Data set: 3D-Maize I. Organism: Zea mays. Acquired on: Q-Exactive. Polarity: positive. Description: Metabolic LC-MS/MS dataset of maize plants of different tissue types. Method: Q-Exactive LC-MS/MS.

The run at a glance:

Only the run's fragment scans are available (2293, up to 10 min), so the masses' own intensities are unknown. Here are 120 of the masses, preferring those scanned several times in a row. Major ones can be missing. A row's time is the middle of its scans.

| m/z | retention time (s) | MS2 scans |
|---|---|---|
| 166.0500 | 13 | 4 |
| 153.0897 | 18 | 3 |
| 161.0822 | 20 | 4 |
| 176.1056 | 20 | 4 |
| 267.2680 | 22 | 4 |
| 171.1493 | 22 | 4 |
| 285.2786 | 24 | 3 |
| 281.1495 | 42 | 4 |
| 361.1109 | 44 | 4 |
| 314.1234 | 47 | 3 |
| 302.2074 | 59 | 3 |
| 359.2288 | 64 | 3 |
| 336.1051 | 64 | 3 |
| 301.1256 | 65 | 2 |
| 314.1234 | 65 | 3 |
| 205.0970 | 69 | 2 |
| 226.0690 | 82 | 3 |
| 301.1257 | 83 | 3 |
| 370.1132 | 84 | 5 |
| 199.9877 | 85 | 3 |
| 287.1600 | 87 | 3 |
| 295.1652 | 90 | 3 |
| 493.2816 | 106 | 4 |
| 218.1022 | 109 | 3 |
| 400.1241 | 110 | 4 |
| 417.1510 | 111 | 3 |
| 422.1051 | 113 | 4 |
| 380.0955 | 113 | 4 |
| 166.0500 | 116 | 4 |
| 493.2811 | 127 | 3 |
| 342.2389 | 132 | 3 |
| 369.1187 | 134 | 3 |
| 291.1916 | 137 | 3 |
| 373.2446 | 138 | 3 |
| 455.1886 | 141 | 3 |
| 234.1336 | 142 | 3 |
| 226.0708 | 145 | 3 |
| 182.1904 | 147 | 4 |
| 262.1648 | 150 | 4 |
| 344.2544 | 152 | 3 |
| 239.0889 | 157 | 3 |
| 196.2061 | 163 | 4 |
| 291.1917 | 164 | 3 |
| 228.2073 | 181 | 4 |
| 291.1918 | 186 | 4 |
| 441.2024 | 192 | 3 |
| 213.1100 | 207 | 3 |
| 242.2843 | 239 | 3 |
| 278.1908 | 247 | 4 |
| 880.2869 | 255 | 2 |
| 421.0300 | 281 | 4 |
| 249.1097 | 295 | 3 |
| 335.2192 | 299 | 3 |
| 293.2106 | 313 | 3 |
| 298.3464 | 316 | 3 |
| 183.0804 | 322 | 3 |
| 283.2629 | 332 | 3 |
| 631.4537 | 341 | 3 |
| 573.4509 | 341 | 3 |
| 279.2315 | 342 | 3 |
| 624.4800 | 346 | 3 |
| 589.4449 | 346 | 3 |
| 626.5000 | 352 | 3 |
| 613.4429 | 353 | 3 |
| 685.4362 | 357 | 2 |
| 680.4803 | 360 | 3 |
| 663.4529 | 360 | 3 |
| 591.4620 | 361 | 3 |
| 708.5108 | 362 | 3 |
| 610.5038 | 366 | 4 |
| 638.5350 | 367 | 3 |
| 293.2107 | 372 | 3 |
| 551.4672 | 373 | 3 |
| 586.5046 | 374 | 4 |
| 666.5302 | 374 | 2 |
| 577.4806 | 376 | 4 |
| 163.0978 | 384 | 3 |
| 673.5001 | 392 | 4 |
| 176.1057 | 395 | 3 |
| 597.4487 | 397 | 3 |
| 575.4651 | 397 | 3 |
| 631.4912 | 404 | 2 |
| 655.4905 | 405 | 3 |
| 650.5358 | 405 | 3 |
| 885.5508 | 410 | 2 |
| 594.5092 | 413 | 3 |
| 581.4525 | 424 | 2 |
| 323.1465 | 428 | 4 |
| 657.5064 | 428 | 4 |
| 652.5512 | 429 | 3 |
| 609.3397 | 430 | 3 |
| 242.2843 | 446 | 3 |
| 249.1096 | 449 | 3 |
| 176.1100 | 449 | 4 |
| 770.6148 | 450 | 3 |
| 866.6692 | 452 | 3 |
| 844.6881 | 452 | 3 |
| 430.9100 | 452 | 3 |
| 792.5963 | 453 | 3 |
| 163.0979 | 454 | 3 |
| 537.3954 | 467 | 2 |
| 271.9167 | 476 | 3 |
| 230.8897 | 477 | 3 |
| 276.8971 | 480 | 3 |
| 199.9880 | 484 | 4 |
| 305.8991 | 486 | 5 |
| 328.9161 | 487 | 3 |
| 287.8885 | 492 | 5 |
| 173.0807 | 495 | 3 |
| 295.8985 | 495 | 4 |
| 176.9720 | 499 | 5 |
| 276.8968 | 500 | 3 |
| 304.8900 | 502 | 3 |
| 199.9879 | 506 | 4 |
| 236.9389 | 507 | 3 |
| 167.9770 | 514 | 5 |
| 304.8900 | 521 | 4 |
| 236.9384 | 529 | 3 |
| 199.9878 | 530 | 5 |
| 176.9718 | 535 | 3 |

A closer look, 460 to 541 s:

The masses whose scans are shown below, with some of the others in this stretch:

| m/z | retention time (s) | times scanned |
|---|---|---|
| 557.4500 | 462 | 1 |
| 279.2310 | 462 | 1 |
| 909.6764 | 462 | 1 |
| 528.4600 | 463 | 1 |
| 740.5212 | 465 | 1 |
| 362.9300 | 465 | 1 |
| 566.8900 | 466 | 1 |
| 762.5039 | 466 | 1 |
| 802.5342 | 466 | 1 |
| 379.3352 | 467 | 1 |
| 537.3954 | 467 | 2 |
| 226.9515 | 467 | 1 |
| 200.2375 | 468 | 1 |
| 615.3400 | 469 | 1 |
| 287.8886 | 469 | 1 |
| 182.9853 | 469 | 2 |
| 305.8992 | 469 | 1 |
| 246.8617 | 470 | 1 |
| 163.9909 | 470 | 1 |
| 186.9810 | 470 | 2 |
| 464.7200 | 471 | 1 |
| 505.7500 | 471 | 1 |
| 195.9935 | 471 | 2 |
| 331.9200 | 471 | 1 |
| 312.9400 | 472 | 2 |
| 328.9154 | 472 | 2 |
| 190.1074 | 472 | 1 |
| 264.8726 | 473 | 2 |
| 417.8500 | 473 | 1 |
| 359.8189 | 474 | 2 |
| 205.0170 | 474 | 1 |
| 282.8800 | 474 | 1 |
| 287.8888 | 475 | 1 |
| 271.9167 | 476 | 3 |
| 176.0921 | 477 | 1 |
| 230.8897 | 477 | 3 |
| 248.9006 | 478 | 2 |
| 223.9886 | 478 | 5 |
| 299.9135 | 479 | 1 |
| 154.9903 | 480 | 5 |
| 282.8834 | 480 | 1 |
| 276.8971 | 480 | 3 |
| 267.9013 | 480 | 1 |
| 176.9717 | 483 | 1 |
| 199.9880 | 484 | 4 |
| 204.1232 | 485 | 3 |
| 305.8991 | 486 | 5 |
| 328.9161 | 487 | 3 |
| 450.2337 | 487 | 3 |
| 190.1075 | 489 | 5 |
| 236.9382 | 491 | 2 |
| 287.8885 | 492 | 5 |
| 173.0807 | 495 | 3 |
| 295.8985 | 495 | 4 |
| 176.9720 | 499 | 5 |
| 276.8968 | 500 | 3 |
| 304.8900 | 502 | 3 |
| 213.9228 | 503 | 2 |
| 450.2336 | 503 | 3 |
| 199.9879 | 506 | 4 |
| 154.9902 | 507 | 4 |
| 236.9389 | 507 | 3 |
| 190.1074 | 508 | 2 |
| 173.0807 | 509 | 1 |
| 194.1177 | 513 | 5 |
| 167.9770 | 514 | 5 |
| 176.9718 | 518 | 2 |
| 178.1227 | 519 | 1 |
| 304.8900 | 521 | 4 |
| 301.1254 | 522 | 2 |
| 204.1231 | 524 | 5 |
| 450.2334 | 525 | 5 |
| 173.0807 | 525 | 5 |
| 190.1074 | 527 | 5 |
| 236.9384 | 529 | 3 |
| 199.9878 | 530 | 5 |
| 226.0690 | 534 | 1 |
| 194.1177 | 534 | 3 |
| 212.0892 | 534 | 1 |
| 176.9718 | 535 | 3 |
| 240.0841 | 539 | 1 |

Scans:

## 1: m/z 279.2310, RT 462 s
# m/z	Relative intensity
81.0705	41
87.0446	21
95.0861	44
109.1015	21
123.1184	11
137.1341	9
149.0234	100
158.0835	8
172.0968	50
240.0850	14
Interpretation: Small ions: 109.1015 C8H13+, 95.0861 C7H11+, 87.0446 C4H7O2+, 81.0705 C6H9+. No confident formula. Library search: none.

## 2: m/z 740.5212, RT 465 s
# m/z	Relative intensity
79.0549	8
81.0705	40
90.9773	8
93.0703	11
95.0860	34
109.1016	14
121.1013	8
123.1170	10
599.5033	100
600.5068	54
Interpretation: Fragments are those of a phosphatidylethanolamine. Mass fits PE 36:4, C41H74NO8P, as [M+H]+.
Annotated peaks:
- m/z 79.0549 C6H7+
- m/z 81.0705 C6H9+
- m/z 93.0703 C7H9+
- m/z 95.0860 C7H11+
- m/z 109.1016 C8H13+
- m/z 121.1013 C9H13+
- m/z 123.1170 C9H15+
- m/z 599.5033 C39H67O4+

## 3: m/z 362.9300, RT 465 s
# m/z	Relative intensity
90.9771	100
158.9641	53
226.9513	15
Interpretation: Reads as salt cluster ion.

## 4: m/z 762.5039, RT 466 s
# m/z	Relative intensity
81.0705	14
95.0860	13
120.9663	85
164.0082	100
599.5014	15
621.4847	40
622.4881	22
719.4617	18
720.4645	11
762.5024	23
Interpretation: Comes out with scan 2, and together they fit one molecule, C41H74NO8P, as [M+H]+ there and [M+Na]+ here. The ion is then C41H74NNaO8P+.
Annotated peaks:
- m/z 81.0705 C6H9+
- m/z 95.0860 C7H11+
- m/z 164.0082 C2H8NNaO4P+
- m/z 599.5014 C37H68NaO4+
- m/z 621.4847 C39H66NaO4+
- m/z 719.4617 C39H69NaO8P+ (C2H5N lost)
- m/z 762.5024 C41H74NNaO8P+ (precursor)

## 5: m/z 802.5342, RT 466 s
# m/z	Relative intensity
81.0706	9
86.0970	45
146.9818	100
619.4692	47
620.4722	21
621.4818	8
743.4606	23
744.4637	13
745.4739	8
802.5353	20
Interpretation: [M+Na]+ of PC 36:5, C44H78NO8P.
Annotated peaks:
- m/z 81.0706 C6H9+
- m/z 86.0970 C5H12N+
- m/z 146.9818 C2H5NaO4P+
- m/z 802.5353 C44H78NNaO8P+ (precursor)

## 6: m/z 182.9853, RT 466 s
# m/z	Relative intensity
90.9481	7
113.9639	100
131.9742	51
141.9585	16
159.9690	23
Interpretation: Reads as inorganic or metal-containing ion.

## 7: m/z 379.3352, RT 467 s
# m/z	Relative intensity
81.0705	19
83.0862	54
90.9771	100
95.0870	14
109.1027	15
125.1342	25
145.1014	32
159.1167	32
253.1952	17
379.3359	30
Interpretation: Small ions: 159.1167 C12H15+, 145.1014 C11H13+, 83.0862 C6H11+, 81.0705 C6H9+. No confident formula. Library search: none.

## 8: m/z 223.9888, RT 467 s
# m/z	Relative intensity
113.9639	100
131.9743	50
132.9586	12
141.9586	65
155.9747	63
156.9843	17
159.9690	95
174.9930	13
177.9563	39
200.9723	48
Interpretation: Reads as inorganic or metal-containing ion.

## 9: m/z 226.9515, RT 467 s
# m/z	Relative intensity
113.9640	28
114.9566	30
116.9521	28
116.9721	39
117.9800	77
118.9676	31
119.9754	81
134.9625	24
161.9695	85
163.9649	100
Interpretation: Reads as salt cluster ion.

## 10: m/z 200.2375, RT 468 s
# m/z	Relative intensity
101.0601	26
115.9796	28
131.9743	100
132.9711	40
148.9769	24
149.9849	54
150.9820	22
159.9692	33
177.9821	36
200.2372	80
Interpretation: Ion formula probably C13H30N+. This spectrum alone may not be enough to confirm it. Much of the strong signal is not assigned to this ion.

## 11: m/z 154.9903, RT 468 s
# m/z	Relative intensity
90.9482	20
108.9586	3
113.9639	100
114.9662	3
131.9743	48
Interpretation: Reads as inorganic or metal-containing ion.

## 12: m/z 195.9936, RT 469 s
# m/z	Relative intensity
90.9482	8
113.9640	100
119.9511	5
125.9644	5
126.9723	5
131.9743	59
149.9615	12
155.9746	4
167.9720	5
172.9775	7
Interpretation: Reads as inorganic or metal-containing ion.

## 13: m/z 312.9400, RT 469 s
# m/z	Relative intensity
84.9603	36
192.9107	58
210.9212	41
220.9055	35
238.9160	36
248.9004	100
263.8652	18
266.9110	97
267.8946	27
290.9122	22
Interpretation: Reads as inorganic or metal-containing ion.

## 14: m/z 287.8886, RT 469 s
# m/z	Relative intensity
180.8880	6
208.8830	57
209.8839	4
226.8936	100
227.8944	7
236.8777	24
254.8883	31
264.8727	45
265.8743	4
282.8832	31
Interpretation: Reads as inorganic or metal-containing ion.

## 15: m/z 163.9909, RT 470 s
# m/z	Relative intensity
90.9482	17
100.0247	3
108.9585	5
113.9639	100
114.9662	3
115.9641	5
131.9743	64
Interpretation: Reads as inorganic or metal-containing ion.

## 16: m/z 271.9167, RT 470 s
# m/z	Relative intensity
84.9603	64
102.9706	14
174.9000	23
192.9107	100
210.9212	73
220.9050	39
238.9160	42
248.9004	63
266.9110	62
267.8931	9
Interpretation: Reads as inorganic or metal-containing ion.

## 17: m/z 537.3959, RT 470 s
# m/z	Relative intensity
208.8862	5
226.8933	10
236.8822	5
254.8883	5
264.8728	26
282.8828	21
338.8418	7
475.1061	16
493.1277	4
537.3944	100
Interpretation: Ion formula probably C35H53O4+. This scan alone may not settle the call.

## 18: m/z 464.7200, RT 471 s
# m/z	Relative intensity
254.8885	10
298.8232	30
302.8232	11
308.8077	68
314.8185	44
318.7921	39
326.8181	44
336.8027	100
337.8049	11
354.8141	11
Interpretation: Reads as inorganic or metal-containing ion.

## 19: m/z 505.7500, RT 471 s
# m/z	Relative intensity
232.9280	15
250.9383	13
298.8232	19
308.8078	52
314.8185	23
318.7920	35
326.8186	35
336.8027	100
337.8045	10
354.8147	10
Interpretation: Reads as inorganic or metal-containing ion.

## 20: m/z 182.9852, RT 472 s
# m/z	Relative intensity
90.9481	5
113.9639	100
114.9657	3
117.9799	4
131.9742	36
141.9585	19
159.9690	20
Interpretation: Reads as inorganic or metal-containing ion.

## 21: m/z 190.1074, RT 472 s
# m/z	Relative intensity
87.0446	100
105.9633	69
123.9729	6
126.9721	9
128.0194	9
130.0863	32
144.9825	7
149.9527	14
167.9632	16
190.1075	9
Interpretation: Composition C8H16NO4+; not identified further. Class: Carboxylic acids and derivatives.
Annotated peaks:
- m/z 87.0446 C4H7O2+
- m/z 130.0863 C6H12NO2+ (C2H4O2 lost)
- m/z 190.1075 C8H16NO4+ (precursor)

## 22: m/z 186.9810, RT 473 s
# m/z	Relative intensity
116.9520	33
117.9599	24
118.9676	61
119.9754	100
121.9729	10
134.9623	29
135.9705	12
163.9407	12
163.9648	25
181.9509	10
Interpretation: Reads as inorganic or metal-containing ion.

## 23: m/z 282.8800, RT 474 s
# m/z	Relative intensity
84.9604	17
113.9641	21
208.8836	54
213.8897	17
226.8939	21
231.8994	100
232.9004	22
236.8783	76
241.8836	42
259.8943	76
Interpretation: Reads as inorganic or metal-containing ion.

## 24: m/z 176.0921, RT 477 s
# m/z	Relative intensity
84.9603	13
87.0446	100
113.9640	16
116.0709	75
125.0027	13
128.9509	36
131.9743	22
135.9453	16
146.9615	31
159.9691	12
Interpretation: Ion C7H14NO4+, likely [M+H]+ of C7H13NO4; structure open. Class: Carboxylic acids and derivatives.
Annotated peaks:
- m/z 87.0446 C4H7O2+ (C3H7NO2 lost)
- m/z 116.0709 C5H10NO2+ (C2H4O2 lost)

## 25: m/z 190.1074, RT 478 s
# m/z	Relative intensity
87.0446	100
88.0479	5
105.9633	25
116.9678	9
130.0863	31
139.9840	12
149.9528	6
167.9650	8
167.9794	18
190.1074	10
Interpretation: Composition C8H16NO4+; not identified further. Class: Carboxylic acids and derivatives.
Annotated peaks:
- m/z 87.0446 C4H7O2+
- m/z 130.0863 C6H12NO2+ (C2H4O2 lost)
- m/z 190.1074 C8H16NO4+ (precursor)

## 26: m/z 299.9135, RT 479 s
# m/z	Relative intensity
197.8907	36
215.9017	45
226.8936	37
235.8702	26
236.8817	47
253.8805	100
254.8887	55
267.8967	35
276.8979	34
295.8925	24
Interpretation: Reads as inorganic or metal-containing ion.

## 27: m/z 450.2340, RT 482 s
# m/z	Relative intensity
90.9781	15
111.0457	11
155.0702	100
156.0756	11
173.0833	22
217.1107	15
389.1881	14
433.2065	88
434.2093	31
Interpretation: Composition C20H36NO10+; not identified further. Class: Carboxylic acids and derivatives.
Annotated peaks:
- m/z 155.0702 C8H11O3+
- m/z 173.0833 C11H11NO+•
- m/z 217.1107 C13H15NO2+•
- m/z 433.2065 C20H33O10+ (NH3 lost)

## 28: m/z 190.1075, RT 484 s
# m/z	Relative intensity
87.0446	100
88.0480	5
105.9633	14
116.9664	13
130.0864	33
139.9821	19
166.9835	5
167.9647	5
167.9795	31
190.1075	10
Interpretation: Composition C8H16NO4+; not identified further. Class: Carboxylic acids and derivatives.
Annotated peaks:
- m/z 87.0446 C4H7O2+
- m/z 130.0864 C6H12NO2+ (C2H4O2 lost)
- m/z 190.1075 C8H16NO4+ (precursor)

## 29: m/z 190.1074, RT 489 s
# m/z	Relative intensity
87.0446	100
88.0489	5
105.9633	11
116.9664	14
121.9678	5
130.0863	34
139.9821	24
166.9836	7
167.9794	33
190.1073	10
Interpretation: Composition C8H16NO4+; not identified further. Class: Carboxylic acids and derivatives.
Annotated peaks:
- m/z 87.0446 C4H7O2+
- m/z 130.0863 C6H12NO2+ (C2H4O2 lost)
- m/z 190.1073 C8H16NO4+ (precursor)

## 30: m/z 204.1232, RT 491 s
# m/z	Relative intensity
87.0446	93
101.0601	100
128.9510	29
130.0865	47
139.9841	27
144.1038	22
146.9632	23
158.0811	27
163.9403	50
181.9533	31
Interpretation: Composition C9H18NO4+; not identified further.
Annotated peaks:
- m/z 87.0446 C4H7O2+
- m/z 101.0601 C5H9O2+
- m/z 130.0865 C6H12NO2+ (C3H6O2 lost)
- m/z 158.0811 C7H12NO3+ (C2H6O lost)

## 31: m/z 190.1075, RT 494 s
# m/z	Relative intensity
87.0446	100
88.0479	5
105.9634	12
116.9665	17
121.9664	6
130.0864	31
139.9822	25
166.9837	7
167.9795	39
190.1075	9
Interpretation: Composition C8H16NO4+; not identified further. Class: Carboxylic acids and derivatives.
Annotated peaks:
- m/z 87.0446 C4H7O2+
- m/z 130.0864 C6H12NO2+ (C2H4O2 lost)
- m/z 190.1075 C8H16NO4+ (precursor)

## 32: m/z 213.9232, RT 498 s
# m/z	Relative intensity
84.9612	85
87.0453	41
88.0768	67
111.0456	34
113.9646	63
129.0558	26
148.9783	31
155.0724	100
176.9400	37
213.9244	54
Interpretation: Probably not a sample metabolite as such: iron adduct ion, FeC5H3N2O2Cl+.

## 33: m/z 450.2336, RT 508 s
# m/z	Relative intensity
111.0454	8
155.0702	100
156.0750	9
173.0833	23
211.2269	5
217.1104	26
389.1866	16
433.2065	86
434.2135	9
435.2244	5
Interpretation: Composition C20H36NO10+; not identified further. Class: Carboxylic acids and derivatives.
Annotated peaks:
- m/z 155.0702 C8H11O3+
- m/z 173.0833 C11H11NO+•
- m/z 217.1104 C13H15NO2+•
- m/z 433.2065 C20H33O10+ (NH3 lost)

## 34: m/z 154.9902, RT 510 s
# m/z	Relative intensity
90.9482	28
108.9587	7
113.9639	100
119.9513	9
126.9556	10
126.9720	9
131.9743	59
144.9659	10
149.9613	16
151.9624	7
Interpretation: Reads as inorganic or metal-containing ion.

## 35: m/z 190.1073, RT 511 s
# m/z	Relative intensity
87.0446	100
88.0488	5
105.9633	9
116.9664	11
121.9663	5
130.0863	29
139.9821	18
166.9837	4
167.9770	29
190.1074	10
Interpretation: Composition C8H16NO4+; not identified further. Class: Carboxylic acids and derivatives.
Annotated peaks:
- m/z 87.0446 C4H7O2+
- m/z 130.0863 C6H12NO2+ (C2H4O2 lost)
- m/z 190.1074 C8H16NO4+ (precursor)

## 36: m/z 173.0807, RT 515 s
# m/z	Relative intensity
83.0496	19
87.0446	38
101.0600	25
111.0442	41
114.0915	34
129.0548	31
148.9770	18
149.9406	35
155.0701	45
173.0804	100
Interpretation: Composition C8H13O4+; not identified further.
Annotated peaks:
- m/z 83.0496 C5H7O+ (C3H6O3 lost)
- m/z 87.0446 C4H7O2+ (C4H6O2 lost)
- m/z 101.0600 C5H9O2+ (C3H4O2 lost)
- m/z 111.0442 C6H7O2+ (C2H6O2 lost)
- m/z 129.0548 C6H9O3+ (C2H4O lost)
- m/z 155.0701 C8H11O3+ (H2O lost)
- m/z 173.0804 C8H13O4+ (precursor)

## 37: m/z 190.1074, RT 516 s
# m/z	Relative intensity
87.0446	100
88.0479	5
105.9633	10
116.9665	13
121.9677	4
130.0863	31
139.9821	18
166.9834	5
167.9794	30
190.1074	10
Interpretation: Composition C8H16NO4+; not identified further. Class: Carboxylic acids and derivatives.
Annotated peaks:
- m/z 87.0446 C4H7O2+
- m/z 130.0863 C6H12NO2+ (C2H4O2 lost)
- m/z 190.1074 C8H16NO4+ (precursor)

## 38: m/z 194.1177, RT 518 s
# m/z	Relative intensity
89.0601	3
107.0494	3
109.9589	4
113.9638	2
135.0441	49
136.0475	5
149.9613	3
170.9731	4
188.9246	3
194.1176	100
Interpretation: Composition C11H16NO2+; not identified further.
Annotated peaks:
- m/z 107.0494 C7H7O+ (C4H9NO lost)
- m/z 135.0441 C8H7O2+ (C3H9N lost)
- m/z 194.1176 C11H16NO2+ (precursor)

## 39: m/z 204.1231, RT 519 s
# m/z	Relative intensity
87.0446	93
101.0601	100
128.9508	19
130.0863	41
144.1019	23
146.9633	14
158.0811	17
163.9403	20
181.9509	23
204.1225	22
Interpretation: Composition C9H18NO4+; not identified further. Class: Carboxylic acids and derivatives.
Annotated peaks:
- m/z 87.0446 C4H7O2+
- m/z 101.0601 C5H9O2+
- m/z 130.0863 C6H12NO2+ (C3H6O2 lost)
- m/z 144.1019 C7H14NO2+ (C2H4O2 lost)
- m/z 158.0811 C7H12NO3+ (C2H6O lost)
- m/z 204.1225 C9H18NO4+ (precursor)

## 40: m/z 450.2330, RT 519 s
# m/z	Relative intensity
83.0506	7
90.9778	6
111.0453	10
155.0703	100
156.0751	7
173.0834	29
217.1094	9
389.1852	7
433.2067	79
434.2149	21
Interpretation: Composition C20H36NO10+; not identified further. Class: Carboxylic acids and derivatives.
Annotated peaks:
- m/z 111.0453 C6H7O2+
- m/z 155.0703 C8H11O3+
- m/z 173.0834 C11H11NO+•
- m/z 433.2067 C20H33O10+ (NH3 lost)
- m/z 434.2149 C20H34O10+•

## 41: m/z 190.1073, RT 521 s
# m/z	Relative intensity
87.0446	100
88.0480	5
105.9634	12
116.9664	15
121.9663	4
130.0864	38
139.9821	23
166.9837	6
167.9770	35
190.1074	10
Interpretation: Composition C8H16NO4+; not identified further.
Annotated peaks:
- m/z 87.0446 C4H7O2+
- m/z 130.0864 C6H12NO2+ (C2H4O2 lost)
- m/z 190.1074 C8H16NO4+ (precursor)

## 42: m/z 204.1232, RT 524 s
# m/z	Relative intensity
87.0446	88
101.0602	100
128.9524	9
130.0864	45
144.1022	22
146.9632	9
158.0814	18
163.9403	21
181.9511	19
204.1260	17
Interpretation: Composition C9H18NO4+; not identified further. Class: Carboxylic acids and derivatives.
Annotated peaks:
- m/z 87.0446 C4H7O2+
- m/z 101.0602 C5H9O2+
- m/z 130.0864 C6H12NO2+ (C3H6O2 lost)
- m/z 144.1022 C7H14NO2+ (C2H4O2 lost)
- m/z 158.0814 C7H12NO3+ (C2H6O lost)
- m/z 204.1260 C9H18NO4+ (precursor)

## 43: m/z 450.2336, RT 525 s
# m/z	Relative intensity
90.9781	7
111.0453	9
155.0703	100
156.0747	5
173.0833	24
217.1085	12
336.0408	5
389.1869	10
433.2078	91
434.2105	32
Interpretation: Composition C20H36NO10+; not identified further. Class: Carboxylic acids and derivatives.
Annotated peaks:
- m/z 111.0453 C6H7O2+
- m/z 155.0703 C8H11O3+
- m/z 173.0833 C11H11NO+•
- m/z 217.1085 C10H17O5+
- m/z 433.2078 C20H33O10+ (NH3 lost)

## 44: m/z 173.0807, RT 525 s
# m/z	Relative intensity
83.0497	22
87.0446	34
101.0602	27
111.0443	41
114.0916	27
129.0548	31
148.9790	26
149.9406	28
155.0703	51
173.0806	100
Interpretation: Composition C8H13O4+; not identified further.
Annotated peaks:
- m/z 83.0497 C5H7O+ (C3H6O3 lost)
- m/z 87.0446 C4H7O2+ (C4H6O2 lost)
- m/z 101.0602 C5H9O2+ (C3H4O2 lost)
- m/z 111.0443 C6H7O2+ (C2H6O2 lost)
- m/z 129.0548 C6H9O3+ (C2H4O lost)
- m/z 155.0703 C8H11O3+ (H2O lost)
- m/z 173.0806 C8H13O4+ (precursor)

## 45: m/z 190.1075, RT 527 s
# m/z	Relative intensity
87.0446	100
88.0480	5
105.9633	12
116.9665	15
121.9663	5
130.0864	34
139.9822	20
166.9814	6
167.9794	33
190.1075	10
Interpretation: Composition C8H16NO4+; not identified further. Class: Carboxylic acids and derivatives.
Annotated peaks:
- m/z 87.0446 C4H7O2+
- m/z 130.0864 C6H12NO2+ (C2H4O2 lost)
- m/z 190.1075 C8H16NO4+ (precursor)

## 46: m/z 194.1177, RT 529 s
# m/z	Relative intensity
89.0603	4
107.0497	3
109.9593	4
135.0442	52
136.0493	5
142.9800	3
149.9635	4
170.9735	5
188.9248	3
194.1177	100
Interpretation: Composition C11H16NO2+; not identified further.
Annotated peaks:
- m/z 107.0497 C7H7O+ (C4H9NO lost)
- m/z 135.0442 C8H7O2+ (C3H9N lost)
- m/z 194.1177 C11H16NO2+ (precursor)

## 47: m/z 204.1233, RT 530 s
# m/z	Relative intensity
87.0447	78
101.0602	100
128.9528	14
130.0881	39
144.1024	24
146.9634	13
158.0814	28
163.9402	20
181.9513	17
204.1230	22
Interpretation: Composition C9H18NO4+; not identified further. Class: Carboxylic acids and derivatives.
Annotated peaks:
- m/z 87.0447 C4H7O2+
- m/z 101.0602 C5H9O2+
- m/z 144.1024 C7H14NO2+ (C2H4O2 lost)
- m/z 158.0814 C7H12NO3+ (C2H6O lost)
- m/z 204.1230 C9H18NO4+ (precursor)

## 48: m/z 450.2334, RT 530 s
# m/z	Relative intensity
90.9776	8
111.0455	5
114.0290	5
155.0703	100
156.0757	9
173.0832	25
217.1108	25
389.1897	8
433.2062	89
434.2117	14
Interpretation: Composition C20H36NO10+; not identified further. Class: Carboxylic acids and derivatives.
Annotated peaks:
- m/z 155.0703 C8H11O3+
- m/z 173.0832 C11H11NO+•
- m/z 217.1108 C13H15NO2+•

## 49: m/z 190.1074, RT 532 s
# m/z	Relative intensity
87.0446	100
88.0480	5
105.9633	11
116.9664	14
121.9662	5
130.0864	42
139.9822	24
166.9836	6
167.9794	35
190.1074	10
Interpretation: Composition C8H16NO4+; not identified further. Class: Carboxylic acids and derivatives.
Annotated peaks:
- m/z 87.0446 C4H7O2+
- m/z 130.0864 C6H12NO2+ (C2H4O2 lost)
- m/z 190.1074 C8H16NO4+ (precursor)

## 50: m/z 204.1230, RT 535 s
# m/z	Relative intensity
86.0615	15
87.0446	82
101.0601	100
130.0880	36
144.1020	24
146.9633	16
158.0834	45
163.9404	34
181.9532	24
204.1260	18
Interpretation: Composition C9H18NO4+; not identified further. Class: Carboxylic acids and derivatives.
Annotated peaks:
- m/z 87.0446 C4H7O2+
- m/z 101.0601 C5H9O2+
- m/z 144.1020 C7H14NO2+ (C2H4O2 lost)
- m/z 204.1260 C9H18NO4+ (precursor)

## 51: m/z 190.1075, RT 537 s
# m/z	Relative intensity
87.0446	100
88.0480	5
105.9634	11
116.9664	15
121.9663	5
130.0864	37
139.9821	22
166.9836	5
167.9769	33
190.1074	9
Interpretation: Composition C8H16NO4+; not identified further. Class: Carboxylic acids and derivatives.
Annotated peaks:
- m/z 87.0446 C4H7O2+
- m/z 130.0864 C6H12NO2+ (C2H4O2 lost)
- m/z 190.1074 C8H16NO4+ (precursor)

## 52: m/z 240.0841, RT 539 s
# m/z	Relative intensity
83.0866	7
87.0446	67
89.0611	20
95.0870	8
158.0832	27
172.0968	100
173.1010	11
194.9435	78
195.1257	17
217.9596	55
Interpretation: Small ions: 87.0446 C4H7O2+. No confident formula. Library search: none.

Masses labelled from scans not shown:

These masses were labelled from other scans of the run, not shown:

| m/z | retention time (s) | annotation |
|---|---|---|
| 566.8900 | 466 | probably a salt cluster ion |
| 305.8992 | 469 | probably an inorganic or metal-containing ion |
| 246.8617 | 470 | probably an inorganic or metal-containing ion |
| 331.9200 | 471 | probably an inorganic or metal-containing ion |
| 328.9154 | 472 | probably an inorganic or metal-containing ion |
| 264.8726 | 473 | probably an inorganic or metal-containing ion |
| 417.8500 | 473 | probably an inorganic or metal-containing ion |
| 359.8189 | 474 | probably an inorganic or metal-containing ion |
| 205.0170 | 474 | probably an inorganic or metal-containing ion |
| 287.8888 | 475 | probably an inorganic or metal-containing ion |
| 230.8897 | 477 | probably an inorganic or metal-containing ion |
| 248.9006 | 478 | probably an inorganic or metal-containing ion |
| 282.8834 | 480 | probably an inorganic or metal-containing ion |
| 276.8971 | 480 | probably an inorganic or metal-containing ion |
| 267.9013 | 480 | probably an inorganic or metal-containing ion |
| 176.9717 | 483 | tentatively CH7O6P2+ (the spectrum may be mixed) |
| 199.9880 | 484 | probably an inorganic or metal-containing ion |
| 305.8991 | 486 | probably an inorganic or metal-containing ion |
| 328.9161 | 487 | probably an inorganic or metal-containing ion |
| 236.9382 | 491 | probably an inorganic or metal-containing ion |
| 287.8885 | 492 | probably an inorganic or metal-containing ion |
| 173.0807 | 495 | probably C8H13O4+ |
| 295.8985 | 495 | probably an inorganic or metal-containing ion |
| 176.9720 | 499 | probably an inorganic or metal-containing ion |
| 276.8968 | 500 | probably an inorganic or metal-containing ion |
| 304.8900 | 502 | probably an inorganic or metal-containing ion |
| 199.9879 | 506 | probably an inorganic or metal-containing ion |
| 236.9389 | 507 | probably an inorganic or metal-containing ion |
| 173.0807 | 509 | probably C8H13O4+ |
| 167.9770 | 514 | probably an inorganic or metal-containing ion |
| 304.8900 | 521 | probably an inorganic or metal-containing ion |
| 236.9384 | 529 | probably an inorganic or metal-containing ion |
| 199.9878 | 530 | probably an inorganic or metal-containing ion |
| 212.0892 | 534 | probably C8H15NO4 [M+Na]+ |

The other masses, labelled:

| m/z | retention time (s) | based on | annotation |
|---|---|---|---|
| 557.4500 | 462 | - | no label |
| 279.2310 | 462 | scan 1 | no label |
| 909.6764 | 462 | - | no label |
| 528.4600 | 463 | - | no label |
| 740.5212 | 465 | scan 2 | PE 36:4, C41H74NO8P [M+H]+ |
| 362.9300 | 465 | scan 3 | probably a salt cluster ion |
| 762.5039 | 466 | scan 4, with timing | probably [M+Na]+ of the molecule that gives 740.5212 (PE 36:4) |
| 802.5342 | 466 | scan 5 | PC 36:5, C44H78NO8P [M+Na]+ |
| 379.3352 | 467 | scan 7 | no label |
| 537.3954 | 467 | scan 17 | tentatively C35H53O4+ |
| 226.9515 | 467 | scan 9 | probably a salt cluster ion |
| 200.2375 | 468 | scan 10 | tentatively C13H30N+ (the spectrum may be mixed) |
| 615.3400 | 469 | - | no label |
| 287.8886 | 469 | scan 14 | probably an inorganic or metal-containing ion |
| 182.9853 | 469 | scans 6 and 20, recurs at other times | probably an inorganic or metal-containing ion (perhaps background, or a peak's tail) |
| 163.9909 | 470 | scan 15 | probably an inorganic or metal-containing ion |
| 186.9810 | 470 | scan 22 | probably an inorganic or metal-containing ion |
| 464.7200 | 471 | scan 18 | probably an inorganic or metal-containing ion |
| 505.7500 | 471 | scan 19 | probably an inorganic or metal-containing ion |
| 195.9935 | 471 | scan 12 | probably an inorganic or metal-containing ion |
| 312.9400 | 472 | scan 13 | probably an inorganic or metal-containing ion |
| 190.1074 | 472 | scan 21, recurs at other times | C8H16NO4+ (perhaps background, or a peak's tail) |
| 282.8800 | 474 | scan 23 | probably an inorganic or metal-containing ion |
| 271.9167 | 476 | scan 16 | probably an inorganic or metal-containing ion |
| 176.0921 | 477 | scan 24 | probably C7H13NO4 [M+H]+ |
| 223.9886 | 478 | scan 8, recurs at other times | probably an inorganic or metal-containing ion (perhaps background, or a peak's tail) |
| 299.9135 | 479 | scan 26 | probably an inorganic or metal-containing ion |
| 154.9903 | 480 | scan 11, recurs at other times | probably an inorganic or metal-containing ion (perhaps background, or a peak's tail) |
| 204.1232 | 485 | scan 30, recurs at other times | C9H18NO4+ (perhaps background, or a peak's tail) |
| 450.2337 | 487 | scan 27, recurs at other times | C20H36NO10+ (perhaps background, or a peak's tail) |
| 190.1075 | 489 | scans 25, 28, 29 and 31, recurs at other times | C8H16NO4+ (perhaps background, or a peak's tail) |
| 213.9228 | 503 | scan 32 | probably an iron adduct ion |
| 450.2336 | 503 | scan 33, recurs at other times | C20H36NO10+ (perhaps background, or a peak's tail) |
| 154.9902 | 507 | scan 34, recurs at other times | probably an inorganic or metal-containing ion (perhaps background, or a peak's tail) |
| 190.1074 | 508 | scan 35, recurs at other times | C8H16NO4+ (perhaps background, or a peak's tail) |
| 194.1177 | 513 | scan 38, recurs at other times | C11H16NO2+ (perhaps background, or a peak's tail) |
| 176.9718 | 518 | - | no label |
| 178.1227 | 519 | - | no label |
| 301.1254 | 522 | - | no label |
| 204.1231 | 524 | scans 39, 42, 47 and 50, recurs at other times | C9H18NO4+ (perhaps background, or a peak's tail) |
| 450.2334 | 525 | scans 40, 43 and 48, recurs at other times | C20H36NO10+ (perhaps background, or a peak's tail) |
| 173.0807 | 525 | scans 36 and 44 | C8H13O4+ |
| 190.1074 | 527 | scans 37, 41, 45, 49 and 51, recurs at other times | C8H16NO4+ (perhaps background, or a peak's tail) |
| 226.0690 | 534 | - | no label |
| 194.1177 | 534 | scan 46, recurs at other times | C11H16NO2+ (perhaps background, or a peak's tail) |
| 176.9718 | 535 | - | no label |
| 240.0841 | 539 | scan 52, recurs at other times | no label (perhaps background, or a peak's tail) |

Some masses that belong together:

- At 465 s, 2 masses probably come from one molecule, PE 36:4 (C41H74NO8P): 740.5212 [M+H]+ and 762.5039 [M+Na]+.